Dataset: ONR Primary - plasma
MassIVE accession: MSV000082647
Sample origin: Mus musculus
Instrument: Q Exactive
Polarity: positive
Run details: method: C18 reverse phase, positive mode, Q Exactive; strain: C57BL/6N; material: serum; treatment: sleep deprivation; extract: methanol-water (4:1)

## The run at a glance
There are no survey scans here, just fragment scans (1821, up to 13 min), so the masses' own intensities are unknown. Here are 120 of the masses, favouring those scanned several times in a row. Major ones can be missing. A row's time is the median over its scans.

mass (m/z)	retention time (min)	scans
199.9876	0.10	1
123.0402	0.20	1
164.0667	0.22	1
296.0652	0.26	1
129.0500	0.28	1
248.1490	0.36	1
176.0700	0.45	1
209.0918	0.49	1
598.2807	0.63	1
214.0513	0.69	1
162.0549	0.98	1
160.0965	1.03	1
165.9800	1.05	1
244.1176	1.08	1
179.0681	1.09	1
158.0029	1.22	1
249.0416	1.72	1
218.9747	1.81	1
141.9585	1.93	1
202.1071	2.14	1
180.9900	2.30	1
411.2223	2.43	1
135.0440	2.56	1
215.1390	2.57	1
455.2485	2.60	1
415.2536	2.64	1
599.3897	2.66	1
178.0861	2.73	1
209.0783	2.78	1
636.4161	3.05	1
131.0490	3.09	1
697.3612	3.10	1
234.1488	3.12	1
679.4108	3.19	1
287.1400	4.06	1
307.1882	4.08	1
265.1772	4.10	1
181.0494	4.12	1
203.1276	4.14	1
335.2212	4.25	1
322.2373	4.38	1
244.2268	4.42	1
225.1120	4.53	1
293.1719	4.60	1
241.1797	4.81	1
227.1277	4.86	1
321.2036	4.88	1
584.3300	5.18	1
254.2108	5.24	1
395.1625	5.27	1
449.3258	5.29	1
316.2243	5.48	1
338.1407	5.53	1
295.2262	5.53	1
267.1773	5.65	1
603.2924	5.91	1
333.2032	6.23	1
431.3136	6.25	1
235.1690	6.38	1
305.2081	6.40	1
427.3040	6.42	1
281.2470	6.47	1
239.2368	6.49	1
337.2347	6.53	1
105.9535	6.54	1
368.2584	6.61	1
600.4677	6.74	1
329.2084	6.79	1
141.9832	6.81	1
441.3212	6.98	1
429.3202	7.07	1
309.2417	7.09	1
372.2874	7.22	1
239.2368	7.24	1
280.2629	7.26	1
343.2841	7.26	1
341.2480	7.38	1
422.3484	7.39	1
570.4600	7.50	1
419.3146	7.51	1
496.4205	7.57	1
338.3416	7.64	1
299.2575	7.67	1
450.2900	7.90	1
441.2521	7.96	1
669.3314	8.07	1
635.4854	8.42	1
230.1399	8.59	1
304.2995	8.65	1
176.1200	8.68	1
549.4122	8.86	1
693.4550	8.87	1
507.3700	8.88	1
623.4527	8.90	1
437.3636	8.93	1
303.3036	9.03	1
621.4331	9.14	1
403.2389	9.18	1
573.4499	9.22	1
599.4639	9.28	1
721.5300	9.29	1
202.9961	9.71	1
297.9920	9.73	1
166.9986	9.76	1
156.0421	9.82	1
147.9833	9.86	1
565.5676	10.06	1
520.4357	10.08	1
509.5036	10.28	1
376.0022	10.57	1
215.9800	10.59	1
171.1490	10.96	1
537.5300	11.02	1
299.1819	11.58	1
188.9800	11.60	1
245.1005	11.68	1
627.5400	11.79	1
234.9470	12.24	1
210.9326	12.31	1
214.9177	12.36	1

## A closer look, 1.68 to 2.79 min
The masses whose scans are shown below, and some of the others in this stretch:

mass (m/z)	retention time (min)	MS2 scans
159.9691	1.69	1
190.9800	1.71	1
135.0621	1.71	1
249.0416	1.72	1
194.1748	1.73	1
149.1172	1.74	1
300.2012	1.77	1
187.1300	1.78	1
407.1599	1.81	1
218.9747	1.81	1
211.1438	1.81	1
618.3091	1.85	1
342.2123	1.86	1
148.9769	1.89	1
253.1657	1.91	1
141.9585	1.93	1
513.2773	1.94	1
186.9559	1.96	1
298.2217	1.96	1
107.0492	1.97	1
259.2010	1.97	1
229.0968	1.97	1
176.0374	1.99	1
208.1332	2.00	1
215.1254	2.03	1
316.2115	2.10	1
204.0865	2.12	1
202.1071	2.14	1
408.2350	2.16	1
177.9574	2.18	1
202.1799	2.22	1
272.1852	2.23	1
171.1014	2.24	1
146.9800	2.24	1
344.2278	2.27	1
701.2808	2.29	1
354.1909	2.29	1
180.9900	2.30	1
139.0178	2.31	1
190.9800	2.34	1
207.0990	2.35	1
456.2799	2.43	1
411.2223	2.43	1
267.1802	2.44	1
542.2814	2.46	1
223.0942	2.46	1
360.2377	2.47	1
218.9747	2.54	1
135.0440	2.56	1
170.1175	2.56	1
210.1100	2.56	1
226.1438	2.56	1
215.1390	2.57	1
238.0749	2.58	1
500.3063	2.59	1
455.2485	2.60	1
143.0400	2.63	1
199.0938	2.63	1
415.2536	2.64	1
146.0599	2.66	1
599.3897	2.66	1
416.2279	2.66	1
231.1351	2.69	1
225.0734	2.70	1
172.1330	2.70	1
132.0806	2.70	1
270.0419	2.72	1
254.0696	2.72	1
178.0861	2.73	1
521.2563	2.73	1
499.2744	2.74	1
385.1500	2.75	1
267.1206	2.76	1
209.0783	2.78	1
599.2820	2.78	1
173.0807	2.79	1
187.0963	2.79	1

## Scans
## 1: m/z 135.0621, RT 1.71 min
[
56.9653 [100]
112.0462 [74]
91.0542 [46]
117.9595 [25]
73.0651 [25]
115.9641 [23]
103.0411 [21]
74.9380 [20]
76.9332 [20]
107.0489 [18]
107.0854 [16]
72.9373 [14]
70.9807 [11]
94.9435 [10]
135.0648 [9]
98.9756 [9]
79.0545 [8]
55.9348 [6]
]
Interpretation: No confident formula. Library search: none.

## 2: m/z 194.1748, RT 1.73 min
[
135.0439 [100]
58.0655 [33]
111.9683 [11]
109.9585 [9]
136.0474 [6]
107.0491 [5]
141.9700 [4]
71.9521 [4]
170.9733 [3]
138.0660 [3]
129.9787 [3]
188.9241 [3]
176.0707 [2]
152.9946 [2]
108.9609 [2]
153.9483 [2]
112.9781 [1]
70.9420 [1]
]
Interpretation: No confident formula. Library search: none.

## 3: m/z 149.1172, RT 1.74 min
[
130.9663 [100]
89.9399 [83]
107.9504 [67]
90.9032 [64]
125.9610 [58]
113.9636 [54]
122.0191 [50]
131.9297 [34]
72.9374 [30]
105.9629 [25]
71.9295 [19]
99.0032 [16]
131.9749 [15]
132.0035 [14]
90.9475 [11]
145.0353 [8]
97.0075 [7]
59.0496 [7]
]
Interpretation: Ion formula probably C7H17O3+. The call may need more than this one scan. Much of the strong signal is not assigned to this ion.

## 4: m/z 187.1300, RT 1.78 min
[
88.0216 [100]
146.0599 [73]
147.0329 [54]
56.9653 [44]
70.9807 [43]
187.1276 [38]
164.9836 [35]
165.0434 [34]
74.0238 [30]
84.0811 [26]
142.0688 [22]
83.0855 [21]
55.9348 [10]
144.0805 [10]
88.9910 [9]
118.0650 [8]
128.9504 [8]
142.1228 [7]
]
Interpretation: Low-mass fragments fit 142.1228 C8H16NO+. No confident formula. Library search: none.

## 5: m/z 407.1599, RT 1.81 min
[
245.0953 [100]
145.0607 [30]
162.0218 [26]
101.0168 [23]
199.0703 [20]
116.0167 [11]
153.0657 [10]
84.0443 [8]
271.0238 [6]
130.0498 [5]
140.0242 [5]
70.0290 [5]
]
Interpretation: Ion formula probably C15H27N4O7S+.
Fragment ions:
70.0290 C3H4NO+
84.0443 C4H6NO+
101.0168 C3H5N2S+
116.0167 C4H6NOS+
130.0498 C5H8NO3+
145.0607 C5H9N2O3+
153.0657 C7H9N2O2+
162.0218 C5H8NO3S+
199.0703 C8H11N2O4+
245.0953 C10H17N2O3S+

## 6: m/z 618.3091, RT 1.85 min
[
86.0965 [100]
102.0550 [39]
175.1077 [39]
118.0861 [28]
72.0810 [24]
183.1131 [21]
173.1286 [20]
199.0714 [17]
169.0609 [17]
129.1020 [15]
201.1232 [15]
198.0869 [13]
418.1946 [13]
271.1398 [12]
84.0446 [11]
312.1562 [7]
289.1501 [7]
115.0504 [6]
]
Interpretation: Ion C25H44N7O11+, likely [M+H]+ of C25H43N7O11; structure open.
Fragment ions:
72.0810 C4H10N+
84.0446 C4H6NO+
86.0965 C5H12N+
102.0550 C4H8NO2+
115.0504 C4H7N2O2+
118.0861 C5H12NO2+
129.1020 C6H13N2O+
169.0609 C7H9N2O3+
173.1286 C8H17N2O2+
175.1077 C7H15N2O3+
183.1131 C9H15N2O2+
198.0869 C8H12N3O3+
199.0714 C8H11N2O4+
201.1232 C9H17N2O3+
271.1398 C11H19N4O4+
289.1501 C11H21N4O5+

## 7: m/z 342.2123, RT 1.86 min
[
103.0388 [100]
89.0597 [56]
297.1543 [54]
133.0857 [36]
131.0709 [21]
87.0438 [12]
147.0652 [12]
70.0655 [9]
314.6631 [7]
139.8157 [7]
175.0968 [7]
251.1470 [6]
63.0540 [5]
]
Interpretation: Tentatively CCOC(=O)COCCOCCOCCOCCOCCO or a related isomer (C14H28O8, [M+NH4]+).
Candidates for C14H28O8 [M+NH4]+, with the chance of each:
CCOC(=O)COCCOCCOCCOCCOCCO 0.42
other 0.58
Fragment ions:
87.0438 C4H7O2+
89.0597 C4H9O2+
103.0388 C4H7O3+
131.0709 C6H11O3+
133.0857 C6H13O3+
147.0652 C6H11O4+
175.0968 C8H15O4+
297.1543 C12H25O8+ (loss of C2H7N)

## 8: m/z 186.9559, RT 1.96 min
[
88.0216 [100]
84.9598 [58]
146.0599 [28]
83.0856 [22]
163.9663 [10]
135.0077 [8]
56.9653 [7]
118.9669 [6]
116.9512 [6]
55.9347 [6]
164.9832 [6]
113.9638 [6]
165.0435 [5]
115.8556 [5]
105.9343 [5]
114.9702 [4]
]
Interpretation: Likely inorganic or metal-containing ion.

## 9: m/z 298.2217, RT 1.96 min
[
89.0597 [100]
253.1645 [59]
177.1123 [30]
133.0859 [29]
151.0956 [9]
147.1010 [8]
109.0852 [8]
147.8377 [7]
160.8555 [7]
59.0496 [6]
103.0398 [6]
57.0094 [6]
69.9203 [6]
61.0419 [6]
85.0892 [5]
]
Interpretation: Ion formula probably C13H32NO6+.
Fragment ions:
59.0496 C3H7O+
89.0597 C4H9O2+
103.0398 C4H7O3+
133.0859 C6H13O3+
147.1010 C7H15O3+
151.0956 C6H15O4+
253.1645 C11H25O6+ (loss of C2H7N)

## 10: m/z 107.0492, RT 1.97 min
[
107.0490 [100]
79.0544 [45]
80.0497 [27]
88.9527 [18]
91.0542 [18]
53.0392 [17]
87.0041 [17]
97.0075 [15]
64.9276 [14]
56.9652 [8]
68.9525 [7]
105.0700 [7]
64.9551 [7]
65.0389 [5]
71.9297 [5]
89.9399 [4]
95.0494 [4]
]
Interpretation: Ion formula C7H7O+; adduct and structure open.

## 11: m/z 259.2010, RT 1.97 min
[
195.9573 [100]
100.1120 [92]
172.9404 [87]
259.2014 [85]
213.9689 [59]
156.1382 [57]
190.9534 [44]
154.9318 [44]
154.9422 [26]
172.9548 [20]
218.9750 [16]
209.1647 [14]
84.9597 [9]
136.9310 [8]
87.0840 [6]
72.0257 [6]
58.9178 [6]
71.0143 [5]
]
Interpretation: Ion formula probably C13H27N2O3+. Another ion of the same compound would help confirm this. Much of the strong signal is not assigned to this ion.

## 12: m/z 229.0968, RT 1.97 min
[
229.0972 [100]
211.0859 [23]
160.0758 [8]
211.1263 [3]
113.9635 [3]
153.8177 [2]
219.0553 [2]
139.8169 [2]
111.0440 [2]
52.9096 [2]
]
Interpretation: Ion formula C13H13N2O2+; adduct and structure open. A better scan would help confirm this.
Fragment ions:
111.0440 C6H7O2+
160.0758 C10H10NO+ (loss of C3H3NO)
211.0859 C13H11N2O+ (loss of H2O)
229.0972 C13H13N2O2+ precursor

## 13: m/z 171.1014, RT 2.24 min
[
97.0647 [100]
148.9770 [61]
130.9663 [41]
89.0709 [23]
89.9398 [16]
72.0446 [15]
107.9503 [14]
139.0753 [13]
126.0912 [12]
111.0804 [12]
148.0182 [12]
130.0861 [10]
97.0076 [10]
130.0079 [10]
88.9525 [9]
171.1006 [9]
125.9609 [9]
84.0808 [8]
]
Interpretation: Ion formula C9H15O3+; adduct and structure open. A better scan would help confirm this. Much of the strong signal is not assigned to this ion.

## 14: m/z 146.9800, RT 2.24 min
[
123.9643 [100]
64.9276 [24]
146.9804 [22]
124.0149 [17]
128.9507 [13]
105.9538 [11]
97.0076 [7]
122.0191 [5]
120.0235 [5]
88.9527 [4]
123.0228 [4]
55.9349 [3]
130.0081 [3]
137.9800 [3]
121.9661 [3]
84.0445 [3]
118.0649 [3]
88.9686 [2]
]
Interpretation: Likely inorganic or metal-containing ion.

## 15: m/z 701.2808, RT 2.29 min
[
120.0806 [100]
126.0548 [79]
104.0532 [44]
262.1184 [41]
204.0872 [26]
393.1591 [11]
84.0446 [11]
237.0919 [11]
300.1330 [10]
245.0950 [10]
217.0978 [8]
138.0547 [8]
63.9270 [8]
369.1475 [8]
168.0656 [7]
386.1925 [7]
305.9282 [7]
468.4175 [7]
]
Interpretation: Low-mass fragments fit 168.0656 C8H10NO3+, 138.0547 C7H8NO2+, 126.0548 C6H8NO2+, 120.0806 C8H10N+, 84.0446 C4H6NO+. Commonly read as 120.0806 (phenylalanine immonium), though other structures fit. No confident formula. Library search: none.

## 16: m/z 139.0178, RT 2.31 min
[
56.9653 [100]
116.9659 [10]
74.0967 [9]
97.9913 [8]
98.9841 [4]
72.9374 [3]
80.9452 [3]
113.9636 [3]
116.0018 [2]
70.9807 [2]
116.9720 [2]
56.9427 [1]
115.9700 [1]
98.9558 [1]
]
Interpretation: Likely inorganic or metal-containing ion.

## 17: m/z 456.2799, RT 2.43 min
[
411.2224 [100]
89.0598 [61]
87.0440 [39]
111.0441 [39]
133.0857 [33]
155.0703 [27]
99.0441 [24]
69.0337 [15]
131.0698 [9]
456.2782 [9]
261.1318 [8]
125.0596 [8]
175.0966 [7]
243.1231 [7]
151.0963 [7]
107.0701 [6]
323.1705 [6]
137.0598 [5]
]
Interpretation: Losses from the precursor: C2H7N to 411.2224. Tentative formulas, best first: C20H42NO10+, score 0.77. Under C20H42NO10+: assigned product ions: 411.2224 C18H35O10+, 323.1705 C14H27O8+, 243.1231 C12H19O5+, 175.0966 C8H15O4+, 155.0703 C8H11O3+, 151.0963 C6H15O4+, 137.0598 C8H9O2+, 133.0857 C6H13O3+, 131.0698 C6H11O3+, 125.0596 C7H9O2+, 111.0441 C6H7O2+, 107.0701 C4H11O3+, 99.0441 C5H7O2+, 89.0598 C4H9O2+, 87.0440 C4H7O2+, 69.0337 C4H5O+. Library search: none.

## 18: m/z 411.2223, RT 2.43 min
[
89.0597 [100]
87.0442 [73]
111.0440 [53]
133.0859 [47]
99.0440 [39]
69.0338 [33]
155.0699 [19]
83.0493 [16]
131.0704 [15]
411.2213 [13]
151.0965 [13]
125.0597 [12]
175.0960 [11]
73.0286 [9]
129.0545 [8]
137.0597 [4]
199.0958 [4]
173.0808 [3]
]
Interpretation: Ion C18H35O10+, likely [M+H]+ of C18H34O10; structure open.
Candidates for C18H34O10 [M+H]+, with the chance of each:
OCCOCCOCCOC1COC2C(OCCOCCOCCO)COC12 (in silico) 0.10
other 0.90
Fragment ions:
69.0338 C4H5O+
73.0286 C3H5O2+
83.0493 C5H7O+
87.0442 C4H7O2+
89.0597 C4H9O2+
99.0440 C5H7O2+
111.0440 C6H7O2+
125.0597 C7H9O2+
129.0545 C6H9O3+
131.0704 C6H11O3+
133.0859 C6H13O3+
137.0597 C8H9O2+
151.0965 C6H15O4+
155.0699 C8H11O3+
175.0960 C8H15O4+
411.2213 C18H35O10+ precursor

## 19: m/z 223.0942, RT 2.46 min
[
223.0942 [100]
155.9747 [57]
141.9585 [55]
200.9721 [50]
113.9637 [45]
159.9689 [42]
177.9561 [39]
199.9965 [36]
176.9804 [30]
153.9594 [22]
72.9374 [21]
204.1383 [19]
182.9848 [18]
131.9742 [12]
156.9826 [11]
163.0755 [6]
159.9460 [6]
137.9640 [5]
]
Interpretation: Likely inorganic or metal-containing ion.

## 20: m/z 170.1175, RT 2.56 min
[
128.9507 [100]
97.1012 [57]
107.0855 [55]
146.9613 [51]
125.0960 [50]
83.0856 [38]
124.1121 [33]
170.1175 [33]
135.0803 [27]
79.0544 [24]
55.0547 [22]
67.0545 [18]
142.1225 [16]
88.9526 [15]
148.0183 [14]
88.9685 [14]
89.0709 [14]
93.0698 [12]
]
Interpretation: Ion formula C9H16NO2+; adduct and structure open.
Fragment ions:
55.0547 C4H7+
67.0545 C5H7+
79.0544 C6H7+ (loss of C3H9NO2)
83.0856 C6H11+ (loss of C3H5NO2)
93.0698 C7H9+ (loss of C2H7NO2)
97.1012 C7H13+ (loss of C2H3NO2)
107.0855 C8H11+ (loss of CH5NO2)
124.1121 C8H14N+ (loss of CH2O2)
125.0960 C8H13O+ (loss of CH3NO)
135.0803 C9H11O+ (loss of H2O + NH3)
142.1225 C8H16NO+ (loss of CO)
170.1175 C9H16NO2+ precursor

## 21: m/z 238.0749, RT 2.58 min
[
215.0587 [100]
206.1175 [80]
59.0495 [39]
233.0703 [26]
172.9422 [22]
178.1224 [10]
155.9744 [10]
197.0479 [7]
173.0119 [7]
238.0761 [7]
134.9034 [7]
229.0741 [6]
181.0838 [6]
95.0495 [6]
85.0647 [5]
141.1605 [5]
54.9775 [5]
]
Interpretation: Low-mass fragments fit 95.0495 C6H7O+, 59.0495 C3H7O+. No confident formula. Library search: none.

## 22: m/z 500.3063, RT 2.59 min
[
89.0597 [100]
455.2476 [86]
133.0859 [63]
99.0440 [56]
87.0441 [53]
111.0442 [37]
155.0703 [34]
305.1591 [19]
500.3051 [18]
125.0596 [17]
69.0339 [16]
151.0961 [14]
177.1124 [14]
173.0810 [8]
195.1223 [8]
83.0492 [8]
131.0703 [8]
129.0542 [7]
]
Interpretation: Ion formula probably C22H46NO11+.
Candidates for C22H42O11 [M+NH4]+, with the chance of each:
CCOCCOCCOCCOC1COC2C(OCCOCCOCCOCCO)COC12 (in silico) 0.12
other 0.88
Fragment ions:
69.0339 C4H5O+
83.0492 C5H7O+
87.0441 C4H7O2+
89.0597 C4H9O2+
99.0440 C5H7O2+
111.0442 C6H7O2+
125.0596 C7H9O2+
129.0542 C6H9O3+
131.0703 C6H11O3+
133.0859 C6H13O3+
151.0961 C6H15O4+
155.0703 C8H11O3+
173.0810 C8H13O4+
177.1124 C8H17O4+
195.1223 C8H19O5+
455.2476 C20H39O11+ (loss of C2H7N)
500.3051 C22H46NO11+ precursor

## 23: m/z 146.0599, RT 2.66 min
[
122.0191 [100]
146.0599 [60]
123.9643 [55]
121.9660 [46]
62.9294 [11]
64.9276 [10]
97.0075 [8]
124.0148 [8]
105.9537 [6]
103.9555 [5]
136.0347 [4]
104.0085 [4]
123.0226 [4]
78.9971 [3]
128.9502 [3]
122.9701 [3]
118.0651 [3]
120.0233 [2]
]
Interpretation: Ion formula probably C9H8NO+. Much of the strong signal is not assigned to this ion.

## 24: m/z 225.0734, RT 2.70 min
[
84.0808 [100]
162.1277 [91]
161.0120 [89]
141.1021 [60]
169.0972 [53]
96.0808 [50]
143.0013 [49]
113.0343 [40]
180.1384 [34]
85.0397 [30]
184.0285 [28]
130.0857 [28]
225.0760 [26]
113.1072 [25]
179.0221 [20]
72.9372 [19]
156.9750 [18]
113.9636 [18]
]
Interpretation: Low-mass fragments fit 85.0397 C3H5N2O+. No confident formula. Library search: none.

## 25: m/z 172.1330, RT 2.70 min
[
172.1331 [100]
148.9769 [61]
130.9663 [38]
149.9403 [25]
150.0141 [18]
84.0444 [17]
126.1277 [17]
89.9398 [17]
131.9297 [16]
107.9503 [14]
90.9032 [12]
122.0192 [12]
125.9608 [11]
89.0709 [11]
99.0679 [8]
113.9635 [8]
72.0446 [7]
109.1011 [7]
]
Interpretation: Ion C9H18NO2+, likely [M+H]+ of C9H17NO2; structure open. Much of the strong signal is not assigned to this ion.

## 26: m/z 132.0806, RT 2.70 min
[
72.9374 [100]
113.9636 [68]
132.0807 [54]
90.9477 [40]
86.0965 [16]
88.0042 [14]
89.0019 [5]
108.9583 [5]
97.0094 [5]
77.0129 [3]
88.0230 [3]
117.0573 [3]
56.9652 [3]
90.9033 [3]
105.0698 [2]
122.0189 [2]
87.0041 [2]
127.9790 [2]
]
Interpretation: Ion formula probably C9H10N+. Much of the strong signal is not assigned to this ion.

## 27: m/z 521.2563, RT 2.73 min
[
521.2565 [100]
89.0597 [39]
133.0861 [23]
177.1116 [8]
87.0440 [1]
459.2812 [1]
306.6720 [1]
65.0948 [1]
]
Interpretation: Ion C22H42NaO12+, likely [M+Na]+ of C22H42O12; structure open. Another ion of the same compound would help confirm this.
Fragment ions:
89.0597 C4H9O2+
133.0861 C6H13O3+
177.1116 C8H17O4+
521.2565 C22H42NaO12+ precursor

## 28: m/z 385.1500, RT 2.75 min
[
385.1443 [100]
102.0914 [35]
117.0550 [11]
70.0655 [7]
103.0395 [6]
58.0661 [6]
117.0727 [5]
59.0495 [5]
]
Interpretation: Tentative formulas, best first: C19H21N4O5+, score 0.58. If right, neutral C19H20N4O5, [M+H]+. Under C19H21N4O5+: assigned ions: 117.0550 C5H9O3+, 103.0395 C4H7O3+, 102.0914 C5H12NO+, 70.0655 C4H8N+, 59.0495 C3H7O+. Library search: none.

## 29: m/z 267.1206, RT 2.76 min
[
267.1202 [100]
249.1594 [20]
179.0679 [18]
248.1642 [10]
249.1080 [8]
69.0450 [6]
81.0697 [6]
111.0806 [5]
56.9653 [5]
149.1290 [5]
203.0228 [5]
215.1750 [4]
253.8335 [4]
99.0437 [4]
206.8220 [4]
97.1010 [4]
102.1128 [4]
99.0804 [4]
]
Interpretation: Low-mass fragments fit 149.1290 C6H17N2O2+, 111.0806 C7H11O+, 99.0804 C6H11O+, 99.0437 C5H7O2+, 97.1010 C7H13+, 81.0697 C6H9+, 69.0450 C3H5N2+. No confident formula. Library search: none.

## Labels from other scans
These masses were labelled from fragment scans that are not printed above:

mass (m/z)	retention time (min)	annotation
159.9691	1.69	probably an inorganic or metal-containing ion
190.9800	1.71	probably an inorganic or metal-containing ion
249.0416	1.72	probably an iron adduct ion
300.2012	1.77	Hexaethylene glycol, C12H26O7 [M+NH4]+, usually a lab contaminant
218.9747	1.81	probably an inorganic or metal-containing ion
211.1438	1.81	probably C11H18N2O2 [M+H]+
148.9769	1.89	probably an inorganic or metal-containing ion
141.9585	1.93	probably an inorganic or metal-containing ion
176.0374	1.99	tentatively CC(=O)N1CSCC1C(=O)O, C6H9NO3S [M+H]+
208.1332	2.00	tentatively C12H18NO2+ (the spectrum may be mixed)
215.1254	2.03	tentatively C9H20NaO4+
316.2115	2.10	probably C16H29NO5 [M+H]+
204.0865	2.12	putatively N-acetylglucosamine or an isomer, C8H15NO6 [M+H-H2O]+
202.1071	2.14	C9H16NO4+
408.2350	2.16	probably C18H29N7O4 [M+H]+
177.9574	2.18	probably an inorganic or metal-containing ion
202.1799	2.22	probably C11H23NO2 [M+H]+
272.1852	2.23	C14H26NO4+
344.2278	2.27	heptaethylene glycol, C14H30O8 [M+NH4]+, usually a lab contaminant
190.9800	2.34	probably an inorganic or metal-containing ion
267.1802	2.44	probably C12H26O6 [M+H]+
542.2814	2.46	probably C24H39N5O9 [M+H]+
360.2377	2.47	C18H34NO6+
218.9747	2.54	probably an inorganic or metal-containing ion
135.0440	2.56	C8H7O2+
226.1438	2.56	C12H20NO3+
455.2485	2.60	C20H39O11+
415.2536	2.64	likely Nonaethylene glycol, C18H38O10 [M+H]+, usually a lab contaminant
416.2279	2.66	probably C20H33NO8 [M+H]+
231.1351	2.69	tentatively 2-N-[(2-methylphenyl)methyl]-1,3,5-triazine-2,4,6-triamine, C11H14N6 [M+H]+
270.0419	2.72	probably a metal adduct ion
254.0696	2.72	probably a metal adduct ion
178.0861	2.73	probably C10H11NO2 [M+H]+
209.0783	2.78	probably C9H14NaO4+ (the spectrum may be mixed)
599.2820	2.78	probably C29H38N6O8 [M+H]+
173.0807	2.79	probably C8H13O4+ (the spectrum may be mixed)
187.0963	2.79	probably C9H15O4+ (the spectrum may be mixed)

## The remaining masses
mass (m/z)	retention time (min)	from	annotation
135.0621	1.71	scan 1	unlabelled
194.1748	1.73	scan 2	unlabelled
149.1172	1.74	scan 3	tentatively C7H17O3+ (the spectrum may be mixed)
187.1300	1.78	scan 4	unlabelled
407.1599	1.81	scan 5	tentatively C15H27N4O7S+
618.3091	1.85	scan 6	probably C25H43N7O11 [M+H]+
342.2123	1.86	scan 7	tentatively CCOC(=O)COCCOCCOCCOCCOCCO or an isomer, C14H28O8 [M+NH4]+, usually a lab contaminant
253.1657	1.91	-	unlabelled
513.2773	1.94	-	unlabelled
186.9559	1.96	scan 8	probably an inorganic or metal-containing ion
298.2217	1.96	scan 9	tentatively C13H32NO6+
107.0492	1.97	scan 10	probably C7H7O+
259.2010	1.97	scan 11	tentatively C13H27N2O3+ (the spectrum may be mixed)
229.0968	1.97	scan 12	probably C13H13N2O2+
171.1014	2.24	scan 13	probably C9H15O3+ (the spectrum may be mixed)
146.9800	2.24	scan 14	probably an inorganic or metal-containing ion
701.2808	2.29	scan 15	unlabelled
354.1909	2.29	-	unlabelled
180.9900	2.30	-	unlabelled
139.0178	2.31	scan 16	probably an inorganic or metal-containing ion
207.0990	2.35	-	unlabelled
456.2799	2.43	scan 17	unlabelled
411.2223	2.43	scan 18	probably C18H34O10 [M+H]+
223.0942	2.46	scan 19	probably an inorganic or metal-containing ion
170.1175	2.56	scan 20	C9H16NO2+
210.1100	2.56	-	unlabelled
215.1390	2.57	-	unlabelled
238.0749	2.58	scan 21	unlabelled
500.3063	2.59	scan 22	tentatively C22H46NO11+
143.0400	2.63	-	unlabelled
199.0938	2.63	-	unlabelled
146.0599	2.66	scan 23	tentatively C9H8NO+ (the spectrum may be mixed)
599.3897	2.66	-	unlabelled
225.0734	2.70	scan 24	unlabelled
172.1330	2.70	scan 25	probably C9H17NO2 [M+H]+ (the spectrum may be mixed)
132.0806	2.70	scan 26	tentatively C9H10N+ (the spectrum may be mixed)
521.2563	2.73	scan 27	probably C22H42O12 [M+Na]+
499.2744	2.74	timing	probably [M+H]+ of the molecule that gives 521.2563 (C22H42O12)
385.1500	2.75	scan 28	unlabelled
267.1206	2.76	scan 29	unlabelled

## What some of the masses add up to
- At 2.73 min, 2 masses probably come from one molecule, C22H42O12: 521.2563 [M+Na]+ and 499.2744 [M+H]+.